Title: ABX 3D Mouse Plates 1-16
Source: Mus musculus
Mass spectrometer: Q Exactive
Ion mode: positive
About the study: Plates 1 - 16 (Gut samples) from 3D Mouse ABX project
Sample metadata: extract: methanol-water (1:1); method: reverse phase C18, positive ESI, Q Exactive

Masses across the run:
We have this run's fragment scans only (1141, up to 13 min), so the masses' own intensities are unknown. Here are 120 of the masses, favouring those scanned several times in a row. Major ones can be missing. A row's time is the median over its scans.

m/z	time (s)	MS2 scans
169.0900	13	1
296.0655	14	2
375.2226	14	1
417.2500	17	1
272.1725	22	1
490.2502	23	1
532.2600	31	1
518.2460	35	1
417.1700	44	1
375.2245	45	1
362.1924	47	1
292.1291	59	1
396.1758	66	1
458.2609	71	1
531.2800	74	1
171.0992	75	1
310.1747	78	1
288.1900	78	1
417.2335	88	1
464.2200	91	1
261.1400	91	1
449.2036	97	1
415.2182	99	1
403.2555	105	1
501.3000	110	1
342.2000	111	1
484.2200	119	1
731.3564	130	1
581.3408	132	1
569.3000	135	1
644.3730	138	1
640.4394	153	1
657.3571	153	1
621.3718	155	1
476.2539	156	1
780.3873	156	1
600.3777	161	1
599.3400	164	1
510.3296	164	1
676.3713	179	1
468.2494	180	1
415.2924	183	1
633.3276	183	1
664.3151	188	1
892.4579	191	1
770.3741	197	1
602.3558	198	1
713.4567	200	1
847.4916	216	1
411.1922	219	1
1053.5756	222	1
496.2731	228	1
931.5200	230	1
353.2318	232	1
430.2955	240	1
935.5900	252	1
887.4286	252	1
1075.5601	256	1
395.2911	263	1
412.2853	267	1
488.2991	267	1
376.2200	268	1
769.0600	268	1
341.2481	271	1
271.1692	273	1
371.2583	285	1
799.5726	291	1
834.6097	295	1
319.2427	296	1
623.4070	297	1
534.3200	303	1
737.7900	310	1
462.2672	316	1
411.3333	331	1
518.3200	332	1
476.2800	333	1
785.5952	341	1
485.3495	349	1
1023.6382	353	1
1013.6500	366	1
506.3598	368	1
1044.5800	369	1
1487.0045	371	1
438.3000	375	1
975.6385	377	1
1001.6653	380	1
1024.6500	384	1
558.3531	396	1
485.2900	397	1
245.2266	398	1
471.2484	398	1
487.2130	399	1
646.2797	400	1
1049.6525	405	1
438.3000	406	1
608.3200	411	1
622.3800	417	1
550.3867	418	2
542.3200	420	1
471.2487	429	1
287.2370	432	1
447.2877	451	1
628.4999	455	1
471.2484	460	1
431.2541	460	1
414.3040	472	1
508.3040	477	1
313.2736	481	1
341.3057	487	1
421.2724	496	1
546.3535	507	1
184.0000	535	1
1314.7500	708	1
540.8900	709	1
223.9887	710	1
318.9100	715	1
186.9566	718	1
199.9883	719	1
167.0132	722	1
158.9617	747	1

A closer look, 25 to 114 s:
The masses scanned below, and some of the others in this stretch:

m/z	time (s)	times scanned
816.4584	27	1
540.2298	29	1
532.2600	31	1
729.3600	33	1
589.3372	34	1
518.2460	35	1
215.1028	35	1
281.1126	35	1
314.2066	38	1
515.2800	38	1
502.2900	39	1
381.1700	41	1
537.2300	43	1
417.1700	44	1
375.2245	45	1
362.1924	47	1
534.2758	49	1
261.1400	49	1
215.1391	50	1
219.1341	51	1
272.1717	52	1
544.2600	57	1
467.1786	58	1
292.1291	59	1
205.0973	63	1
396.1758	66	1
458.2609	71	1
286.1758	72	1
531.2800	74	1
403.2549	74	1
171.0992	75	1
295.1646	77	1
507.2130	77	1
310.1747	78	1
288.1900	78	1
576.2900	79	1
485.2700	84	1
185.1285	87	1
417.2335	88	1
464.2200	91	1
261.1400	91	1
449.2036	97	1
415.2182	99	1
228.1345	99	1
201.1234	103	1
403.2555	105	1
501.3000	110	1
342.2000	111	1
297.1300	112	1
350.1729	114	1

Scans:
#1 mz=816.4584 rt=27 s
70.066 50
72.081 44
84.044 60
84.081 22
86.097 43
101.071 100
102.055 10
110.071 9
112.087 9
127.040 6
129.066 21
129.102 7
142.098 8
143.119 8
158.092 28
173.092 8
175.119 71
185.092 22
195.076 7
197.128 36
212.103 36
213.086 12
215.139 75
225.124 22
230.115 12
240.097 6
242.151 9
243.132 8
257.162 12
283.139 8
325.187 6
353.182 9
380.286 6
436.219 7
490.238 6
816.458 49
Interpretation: Ion C34H62N11O12+, likely [2M+NH4]+ of C17H29N5O6; structure open. This ion alone may not settle the call. Estimated probability 0.79.
Peaks:
70.066 = C4H8N+
72.081 = C4H10N+
84.044 = C4H6NO+
84.081 = C5H10N+
86.097 = C5H12N+
101.071 = C4H9N2O+
102.055 = C4H8NO2+
110.071 = C5H8N3+
112.087 = C5H10N3+
127.040 = C6H7O3+
129.066 = C5H9N2O2+
142.098 = C6H12N3O+
143.119 = C7H15N2O+
158.092 = C6H12N3O2+
173.092 = C7H13N2O3+
175.119 = C6H15N4O2+
185.092 = C8H13N2O3+
195.076 = C9H11N2O3+
197.128 = C10H17N2O2+
212.103 = C9H14N3O3+
213.086 = C7H11N5O3+•
215.139 = C10H19N2O3+
225.124 = C11H17N2O3+
257.162 = C11H21N4O3+
816.458 = C34H62N11O12+ (precursor)

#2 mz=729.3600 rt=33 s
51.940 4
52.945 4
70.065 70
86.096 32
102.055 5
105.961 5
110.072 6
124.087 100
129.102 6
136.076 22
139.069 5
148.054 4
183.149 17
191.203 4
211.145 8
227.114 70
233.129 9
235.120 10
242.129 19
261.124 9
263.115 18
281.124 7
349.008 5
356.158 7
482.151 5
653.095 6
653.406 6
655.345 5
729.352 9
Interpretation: Ion C34H49N8O10+, likely [M+H]+ of C34H48N8O10; structure open. Estimated probability 0.92. Class: Polypeptides.
Peaks:
70.065 = C4H8N+
86.096 = C5H12N+
102.055 = C4H8NO2+
110.072 = C5H8N3+
124.087 = C6H10N3+
136.076 = C8H10NO+
183.149 = C10H19N2O+
211.145 = C11H19N2O2+
227.114 = C9H15N4O3+
233.129 = C13H17N2O2+
235.120 = C11H15N4O2+
242.129 = C14H16N3O+
261.124 = C14H17N2O3+
263.115 = C12H15N4O3+
655.345 = C33H47N6O8+ (CH2N2O2 lost)
729.352 = C34H49N8O10+ (precursor)

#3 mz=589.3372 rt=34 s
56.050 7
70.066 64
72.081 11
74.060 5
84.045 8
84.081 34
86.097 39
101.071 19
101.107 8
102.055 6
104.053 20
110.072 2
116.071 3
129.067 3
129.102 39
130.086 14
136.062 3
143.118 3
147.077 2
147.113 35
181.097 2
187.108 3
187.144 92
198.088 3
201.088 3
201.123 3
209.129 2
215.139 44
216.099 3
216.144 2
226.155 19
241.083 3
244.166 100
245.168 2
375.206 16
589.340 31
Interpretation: Ion C26H49N6O7S+, likely [M+H]+ of C26H48N6O7S; structure open. Estimated probability 0.99. Class: Polypeptides.
Peaks:
56.050 = C3H6N+
70.066 = C4H8N+
72.081 = C4H10N+
74.060 = C3H8NO+
84.045 = C4H6NO+
84.081 = C5H10N+
86.097 = C5H12N+
101.071 = C4H9N2O+
101.107 = C5H13N2+
102.055 = C4H8NO2+
104.053 = C4H10NS+
130.086 = C6H12NO2+
147.113 = C6H15N2O2+
187.144 = C9H19N2O2+
215.139 = C10H19N2O3+
226.155 = C11H20N3O2+
244.166 = C11H22N3O3+
375.206 = C16H31N4O4S+
589.340 = C26H49N6O7S+ (precursor)

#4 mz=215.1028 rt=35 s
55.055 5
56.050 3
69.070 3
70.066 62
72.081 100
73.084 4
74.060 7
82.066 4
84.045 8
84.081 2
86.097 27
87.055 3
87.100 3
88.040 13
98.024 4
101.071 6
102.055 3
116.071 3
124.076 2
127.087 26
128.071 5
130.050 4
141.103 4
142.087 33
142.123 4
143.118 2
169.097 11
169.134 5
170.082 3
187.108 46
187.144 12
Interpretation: Ion formula C9H15N2O4+; adduct and structure open. Estimated probability 0.99. Class: Carboxylic acids and derivatives.
Peaks:
55.055 = C4H7+
70.066 = C4H8N+
72.081 = C4H10N+
74.060 = C3H8NO+
82.066 = C5H8N+
84.045 = C4H6NO+
86.097 = C5H12N+
88.040 = C3H6NO2+
101.071 = C4H9N2O+
127.087 = C6H11N2O+ (C3H4O3 lost)
128.071 = C6H10NO2+ (C3H5NO2 lost)
141.103 = C7H13N2O+ (C2H2O3 lost)
142.087 = C7H12NO2+ (C2H3NO2 lost)
169.097 = C8H13N2O2+ (CH2O2 lost)
187.108 = C8H15N2O3+ (CO lost)

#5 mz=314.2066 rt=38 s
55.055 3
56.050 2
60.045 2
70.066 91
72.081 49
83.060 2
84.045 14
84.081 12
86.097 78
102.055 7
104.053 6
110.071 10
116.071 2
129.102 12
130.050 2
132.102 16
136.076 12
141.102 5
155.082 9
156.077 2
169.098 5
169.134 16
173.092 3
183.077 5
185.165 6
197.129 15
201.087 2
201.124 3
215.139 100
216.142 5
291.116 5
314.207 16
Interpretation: Ion C15H28N3O4+, likely [M+H]+ of C15H27N3O4; structure open. Estimated probability 0.78.
Peaks:
70.066 = C4H8N+
72.081 = C4H10N+
84.045 = C4H6NO+
84.081 = C5H10N+
86.097 = C5H12N+
102.055 = C4H8NO2+
110.071 = C5H8N3+
132.102 = C6H14NO2+
136.076 = C8H10NO+
141.102 = C7H13N2O+
155.082 = C7H11N2O2+
169.098 = C8H13N2O2+
169.134 = C9H17N2O+
183.077 = C8H11N2O3+
185.165 = C10H21N2O+
197.129 = C10H17N2O2+
215.139 = C10H19N2O3+ (C5H9NO lost)
314.207 = C15H28N3O4+ (precursor)

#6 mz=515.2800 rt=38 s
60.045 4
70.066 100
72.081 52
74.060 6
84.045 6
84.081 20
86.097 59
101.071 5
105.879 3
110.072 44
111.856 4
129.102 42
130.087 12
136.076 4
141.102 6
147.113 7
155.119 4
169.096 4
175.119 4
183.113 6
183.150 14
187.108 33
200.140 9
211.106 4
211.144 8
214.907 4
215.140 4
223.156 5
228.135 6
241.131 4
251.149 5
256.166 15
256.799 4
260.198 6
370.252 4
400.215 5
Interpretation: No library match. Formula: undetermined. Low-mass fragments fit 147.113 C6H15N2O2+, 141.102 C7H13N2O+, 130.087 C6H12NO2+, 110.072 C5H8N3+, 86.097 C5H12N+, 84.081 C5H10N+, 84.045 C4H6NO+, 74.060 C3H8NO+, 72.081 C4H10N+, 70.066 C4H8N+.

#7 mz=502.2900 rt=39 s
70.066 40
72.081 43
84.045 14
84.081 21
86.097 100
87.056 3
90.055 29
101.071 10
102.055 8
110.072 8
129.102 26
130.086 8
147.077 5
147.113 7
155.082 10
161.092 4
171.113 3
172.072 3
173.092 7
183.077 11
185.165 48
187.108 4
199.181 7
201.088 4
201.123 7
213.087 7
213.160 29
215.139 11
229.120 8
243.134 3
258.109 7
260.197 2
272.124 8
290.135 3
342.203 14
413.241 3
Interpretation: Tentative composition C22H40N5O8+. This ion alone may not settle the call. Estimated probability 0.58.
Peaks:
70.066 = C4H8N+
72.081 = C4H10N+
84.045 = C4H6NO+
84.081 = C5H10N+
86.097 = C5H12N+
90.055 = C3H8NO2+
101.071 = C4H9N2O+
102.055 = C4H8NO2+
110.072 = C5H8N3+
130.086 = C6H12NO2+
147.077 = C5H11N2O3+
147.113 = C6H15N2O2+
155.082 = C7H11N2O2+
161.092 = C6H13N2O3+
173.092 = C7H13N2O3+
183.077 = C8H11N2O3+
185.165 = C10H21N2O+
199.181 = C11H23N2O+
201.088 = C8H13N2O4+
201.123 = C9H17N2O3+
213.087 = C9H13N2O4+
213.160 = C11H21N2O2+
215.139 = C10H19N2O3+
229.120 = C10H17N2O4+
258.109 = C10H16N3O5+
272.124 = C11H18N3O5+
342.203 = C16H28N3O5+

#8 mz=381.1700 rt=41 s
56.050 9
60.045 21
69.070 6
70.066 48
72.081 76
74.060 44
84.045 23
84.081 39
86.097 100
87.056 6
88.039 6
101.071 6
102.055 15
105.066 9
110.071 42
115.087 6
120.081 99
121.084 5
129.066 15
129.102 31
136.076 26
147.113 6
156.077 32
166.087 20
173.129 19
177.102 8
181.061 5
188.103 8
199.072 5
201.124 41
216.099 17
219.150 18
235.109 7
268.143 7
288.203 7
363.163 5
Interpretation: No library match. Formula: undetermined. Low-mass fragments fit 173.129 C8H17N2O2+, 156.077 C6H10N3O2+, 147.113 C6H15N2O2+, 136.076 C8H10NO+, 129.066 C5H9N2O2+, 120.081 C8H10N+, 115.087 C5H11N2O+, 110.071 C5H8N3+, 105.066 C3H9N2O2+, 102.055 C4H8NO2+, 101.071 C4H9N2O+, 88.039 C3H6NO2+, 87.056 C3H7N2O+, 86.097 C5H12N+, 84.081 C5H10N+, 84.045 C4H6NO+, 74.060 C3H8NO+, 72.081 C4H10N+, 70.066 C4H8N+, 69.070 C5H9+, 60.045 C2H6NO+, 56.050 C3H6N+.

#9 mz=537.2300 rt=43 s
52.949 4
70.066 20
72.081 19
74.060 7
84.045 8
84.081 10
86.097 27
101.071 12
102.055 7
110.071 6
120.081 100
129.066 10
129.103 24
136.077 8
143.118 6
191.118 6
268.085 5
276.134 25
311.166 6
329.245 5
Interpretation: Ion C23H33N6O9+, likely [M+H]+ of C23H32N6O9; structure open. Estimated probability 0.96.
Peaks:
70.066 = C4H8N+
72.081 = C4H10N+
74.060 = C3H8NO+
84.045 = C4H6NO+
84.081 = C5H10N+
86.097 = C5H12N+
101.071 = C4H9N2O+
102.055 = C4H8NO2+
110.071 = C5H8N3+
120.081 = C8H10N+
129.066 = C5H9N2O2+
136.077 = C8H10NO+
143.118 = C7H15N2O+
191.118 = C11H15N2O+

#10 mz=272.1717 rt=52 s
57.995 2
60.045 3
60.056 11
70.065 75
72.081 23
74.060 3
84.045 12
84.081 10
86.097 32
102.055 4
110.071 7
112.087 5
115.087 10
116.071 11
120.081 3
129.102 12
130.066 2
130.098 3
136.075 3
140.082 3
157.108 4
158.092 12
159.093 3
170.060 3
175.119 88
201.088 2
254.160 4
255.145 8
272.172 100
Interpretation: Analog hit: a known compound | CCC(C)C(N)C(=O)N1CCCC1C(=O)NC(CCCN=C(N)N)C(=O)O | [M+H]+ | delta -113.0841 | -C6H11NO. Formula C11H21N5O3, [M+H]+. The formula is firmer than the structure.
Peaks:
70.065 = C4H8N+
72.081 = C4H10N+
74.060 = C3H8NO+
84.045 = C4H6NO+
84.081 = C5H10N+
86.097 = C5H12N+
102.055 = C4H8NO2+
110.071 = C5H8N3+
112.087 = C5H10N3+
115.087 = C5H11N2O+
116.071 = C5H10NO2+
130.098 = C5H12N3O+
140.082 = C6H10N3O+
157.108 = C6H13N4O+
158.092 = C6H12N3O2+
159.093 = C10H11N2+
175.119 = C6H15N4O2+ (C5H7NO lost)
254.160 = C11H20N5O2+ (H2O lost)
255.145 = C11H19N4O3+ (NH3 lost)
272.172 = C11H22N5O3+ (precursor)

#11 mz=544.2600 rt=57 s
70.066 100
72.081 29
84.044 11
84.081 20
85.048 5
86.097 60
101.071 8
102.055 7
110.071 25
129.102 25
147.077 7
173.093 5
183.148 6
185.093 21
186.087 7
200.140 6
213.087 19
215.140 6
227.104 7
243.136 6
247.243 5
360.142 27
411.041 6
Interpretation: Ion C23H38N5O10+, likely [M+H]+ of C23H37N5O10; structure open. Estimated probability 0.97. Class: Polypeptides.
Peaks:
70.066 = C4H8N+
72.081 = C4H10N+
84.044 = C4H6NO+
84.081 = C5H10N+
86.097 = C5H12N+
101.071 = C4H9N2O+
102.055 = C4H8NO2+
110.071 = C5H8N3+
147.077 = C5H11N2O3+
173.093 = C7H13N2O3+
185.093 = C8H13N2O3+
186.087 = C7H12N3O3+
200.140 = C9H18N3O2+
213.087 = C9H13N2O4+
215.140 = C10H19N2O3+
227.104 = C10H15N2O4+
247.243 = C18H31+
360.142 = C14H22N3O8+

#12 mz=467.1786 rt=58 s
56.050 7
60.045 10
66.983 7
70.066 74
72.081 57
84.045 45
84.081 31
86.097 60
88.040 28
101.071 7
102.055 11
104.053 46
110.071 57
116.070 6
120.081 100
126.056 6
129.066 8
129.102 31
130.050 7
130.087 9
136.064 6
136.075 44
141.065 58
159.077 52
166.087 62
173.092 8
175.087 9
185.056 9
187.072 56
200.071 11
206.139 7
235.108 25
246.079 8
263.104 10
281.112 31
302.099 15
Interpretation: Ion C20H27N4O9+, likely [M+H]+ of C20H26N4O9; structure open. Estimated probability 0.92.
Peaks:
56.050 = C3H6N+
60.045 = C2H6NO+
70.066 = C4H8N+
72.081 = C4H10N+
84.045 = C4H6NO+
84.081 = C5H10N+
86.097 = C5H12N+
88.040 = C3H6NO2+
101.071 = C4H9N2O+
102.055 = C4H8NO2+
110.071 = C5H8N3+
116.070 = C5H10NO2+
120.081 = C8H10N+
126.056 = C6H8NO2+
129.066 = C5H9N2O2+
130.050 = C5H8NO3+
130.087 = C6H12NO2+
136.075 = C8H10NO+
141.065 = C6H9N2O2+
159.077 = C6H11N2O3+
166.087 = C9H12NO2+
173.092 = C7H13N2O3+
175.087 = C10H11N2O+
185.056 = C7H9N2O4+
187.072 = C7H11N2O4+
200.071 = C12H10NO2+
206.139 = C9H20NO4+
235.108 = C12H15N2O3+
263.104 = C13H15N2O4+
302.099 = C11H16N3O7+
Candidates for C20H26N4O9 [M+H]+, with the chance of each:
CC(N)C(=O)NC(CC(=O)O)C(=O)NC(CC(=O)O)C(=O)NC(Cc1ccccc1)C(=O)O (in silico) 0.17
none of these 0.83

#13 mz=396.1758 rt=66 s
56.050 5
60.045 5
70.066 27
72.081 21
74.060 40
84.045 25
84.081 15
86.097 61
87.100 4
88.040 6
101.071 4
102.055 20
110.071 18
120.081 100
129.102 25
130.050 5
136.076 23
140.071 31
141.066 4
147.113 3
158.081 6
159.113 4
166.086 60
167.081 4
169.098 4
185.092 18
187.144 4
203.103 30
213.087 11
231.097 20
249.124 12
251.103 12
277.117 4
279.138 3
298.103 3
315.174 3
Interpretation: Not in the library, but it fragments like Glu-Val-Phe (CC(C)C(NC(=O)C(N)CCC(=O)O)C(=O)NC(Cc1ccccc1)C(=O)O) offset by +1.9793 = +O -CH2. So [M+H]+ of C18H25N3O7. The formula is firmer than the structure.
Peaks:
56.050 = C3H6N+
60.045 = C2H6NO+
70.066 = C4H8N+
72.081 = C4H10N+
74.060 = C3H8NO+
84.045 = C4H6NO+
84.081 = C5H10N+
86.097 = C5H12N+
102.055 = C4H8NO2+
110.071 = C5H8N3+
120.081 = C8H10N+
130.050 = C5H8NO3+
136.076 = C8H10NO+
140.071 = C7H10NO2+
158.081 = C7H12NO3+
166.086 = C9H12NO2+
185.092 = C8H13N2O3+
187.144 = C9H19N2O2+
203.103 = C8H15N2O4+
213.087 = C9H13N2O4+
231.097 = C9H15N2O5+

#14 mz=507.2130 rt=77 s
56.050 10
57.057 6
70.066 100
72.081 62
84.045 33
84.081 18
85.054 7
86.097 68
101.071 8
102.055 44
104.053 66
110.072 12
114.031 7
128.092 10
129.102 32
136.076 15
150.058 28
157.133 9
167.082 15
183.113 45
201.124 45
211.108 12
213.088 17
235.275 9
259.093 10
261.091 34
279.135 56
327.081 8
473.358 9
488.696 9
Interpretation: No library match. Formula: undetermined. Low-mass fragments fit 167.082 C8H11N2O2+, 136.076 C8H10NO+, 102.055 C4H8NO2+, 101.071 C4H9N2O+, 86.097 C5H12N+, 84.081 C5H10N+, 84.045 C4H6NO+, 72.081 C4H10N+, 70.066 C4H8N+, 56.050 C3H6N+.

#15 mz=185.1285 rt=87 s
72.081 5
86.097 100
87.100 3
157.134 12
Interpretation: Ion formula C9H17N2O2+; adduct and structure open. Estimated probability 1.00. Class: Carboxylic acids and derivatives.
Peaks:
72.081 = C4H10N+
86.097 = C5H12N+ (C4H5NO2 lost)
157.134 = C8H17N2O+ (CO lost)

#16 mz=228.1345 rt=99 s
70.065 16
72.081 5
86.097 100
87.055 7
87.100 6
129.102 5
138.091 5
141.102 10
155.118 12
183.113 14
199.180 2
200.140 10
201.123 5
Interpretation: Ion formula C10H18N3O3+; adduct and structure open. This ion alone may not settle the call. Estimated probability 0.96.
Peaks:
70.065 = C4H8N+
72.081 = C4H10N+
86.097 = C5H12N+
87.055 = C3H7N2O+
138.091 = C8H12NO+ (C2H6N2O2 lost)
141.102 = C7H13N2O+ (C3H5NO2 lost)
155.118 = C8H15N2O+ (C2H3NO2 lost)
183.113 = C9H15N2O2+ (CH3NO lost)
200.140 = C9H18N3O2+ (CO lost)
201.123 = C9H17N2O3+ (HCN lost)

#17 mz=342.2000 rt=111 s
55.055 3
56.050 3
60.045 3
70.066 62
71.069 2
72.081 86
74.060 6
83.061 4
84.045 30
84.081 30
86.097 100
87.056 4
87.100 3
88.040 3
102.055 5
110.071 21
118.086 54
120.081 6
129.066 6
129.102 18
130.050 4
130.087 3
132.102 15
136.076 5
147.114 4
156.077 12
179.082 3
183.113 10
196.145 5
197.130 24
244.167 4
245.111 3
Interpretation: Ion formula C14H29N3NaO5+; adduct and structure open. This ion alone may not settle the call. Estimated probability 0.90.
Peaks:
70.066 = C4H8N+
72.081 = C4H10N+
74.060 = C3H8NO+
84.045 = C4H6NO+
84.081 = C5H10N+
86.097 = C5H12N+
102.055 = C4H8NO2+
110.071 = C5H8N3+
118.086 = C5H12NO2+
120.081 = C8H10N+
129.066 = C5H9N2O2+
132.102 = C6H14NO2+
136.076 = C8H10NO+
156.077 = C6H10N3O2+
183.113 = C9H15N2O2+
196.145 = C10H18N3O+
244.167 = C11H22N3O3+ (C3H7NaO2 lost)

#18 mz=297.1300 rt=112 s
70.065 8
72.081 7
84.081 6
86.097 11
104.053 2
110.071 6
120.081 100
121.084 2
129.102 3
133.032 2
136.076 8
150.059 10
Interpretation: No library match. Formula: undetermined. Low-mass fragments fit 110.071 C5H8N3+, 86.097 C5H12N+, 84.081 C5H10N+, 72.081 C4H10N+, 70.065 C4H8N+.

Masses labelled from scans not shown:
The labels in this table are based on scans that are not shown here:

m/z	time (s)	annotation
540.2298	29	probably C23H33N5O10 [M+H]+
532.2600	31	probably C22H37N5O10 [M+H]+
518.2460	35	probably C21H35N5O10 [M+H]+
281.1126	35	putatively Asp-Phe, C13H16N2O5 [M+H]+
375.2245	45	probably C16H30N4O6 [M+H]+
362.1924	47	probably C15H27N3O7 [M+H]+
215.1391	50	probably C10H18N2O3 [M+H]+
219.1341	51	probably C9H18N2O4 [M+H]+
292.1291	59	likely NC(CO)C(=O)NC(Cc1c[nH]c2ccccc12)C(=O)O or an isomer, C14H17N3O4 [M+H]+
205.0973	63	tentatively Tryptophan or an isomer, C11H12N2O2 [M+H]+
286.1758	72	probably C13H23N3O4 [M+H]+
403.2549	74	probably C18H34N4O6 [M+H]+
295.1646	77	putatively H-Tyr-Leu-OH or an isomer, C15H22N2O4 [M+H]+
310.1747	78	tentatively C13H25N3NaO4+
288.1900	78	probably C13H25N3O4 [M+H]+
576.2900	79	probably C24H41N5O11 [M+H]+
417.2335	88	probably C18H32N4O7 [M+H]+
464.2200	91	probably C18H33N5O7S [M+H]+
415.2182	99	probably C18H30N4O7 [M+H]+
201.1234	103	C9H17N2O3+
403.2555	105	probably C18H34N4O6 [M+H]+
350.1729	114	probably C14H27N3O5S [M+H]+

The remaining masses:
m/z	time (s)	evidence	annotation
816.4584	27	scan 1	probably C17H29N5O6 [2M+NH4]+
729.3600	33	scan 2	probably C34H48N8O10 [M+H]+
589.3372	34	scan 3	probably C26H48N6O7S [M+H]+
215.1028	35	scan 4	C9H15N2O4+
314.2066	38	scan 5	probably C15H27N3O4 [M+H]+
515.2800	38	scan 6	no label
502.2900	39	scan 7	tentatively C22H40N5O8+
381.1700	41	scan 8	no label
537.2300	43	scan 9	probably C23H32N6O9 [M+H]+
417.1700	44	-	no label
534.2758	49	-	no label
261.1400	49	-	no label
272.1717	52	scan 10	probably C11H21N5O3 [M+H]+
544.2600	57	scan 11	probably C23H37N5O10 [M+H]+
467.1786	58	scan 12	probably C20H26N4O9 [M+H]+
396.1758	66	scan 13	probably C18H25N3O7 [M+H]+
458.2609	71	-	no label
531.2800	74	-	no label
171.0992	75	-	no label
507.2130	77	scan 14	no label
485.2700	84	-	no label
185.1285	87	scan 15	C9H17N2O2+
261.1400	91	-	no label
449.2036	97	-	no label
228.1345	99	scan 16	probably C10H18N3O3+
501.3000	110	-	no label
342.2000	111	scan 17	probably C14H29N3NaO5+
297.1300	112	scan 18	no label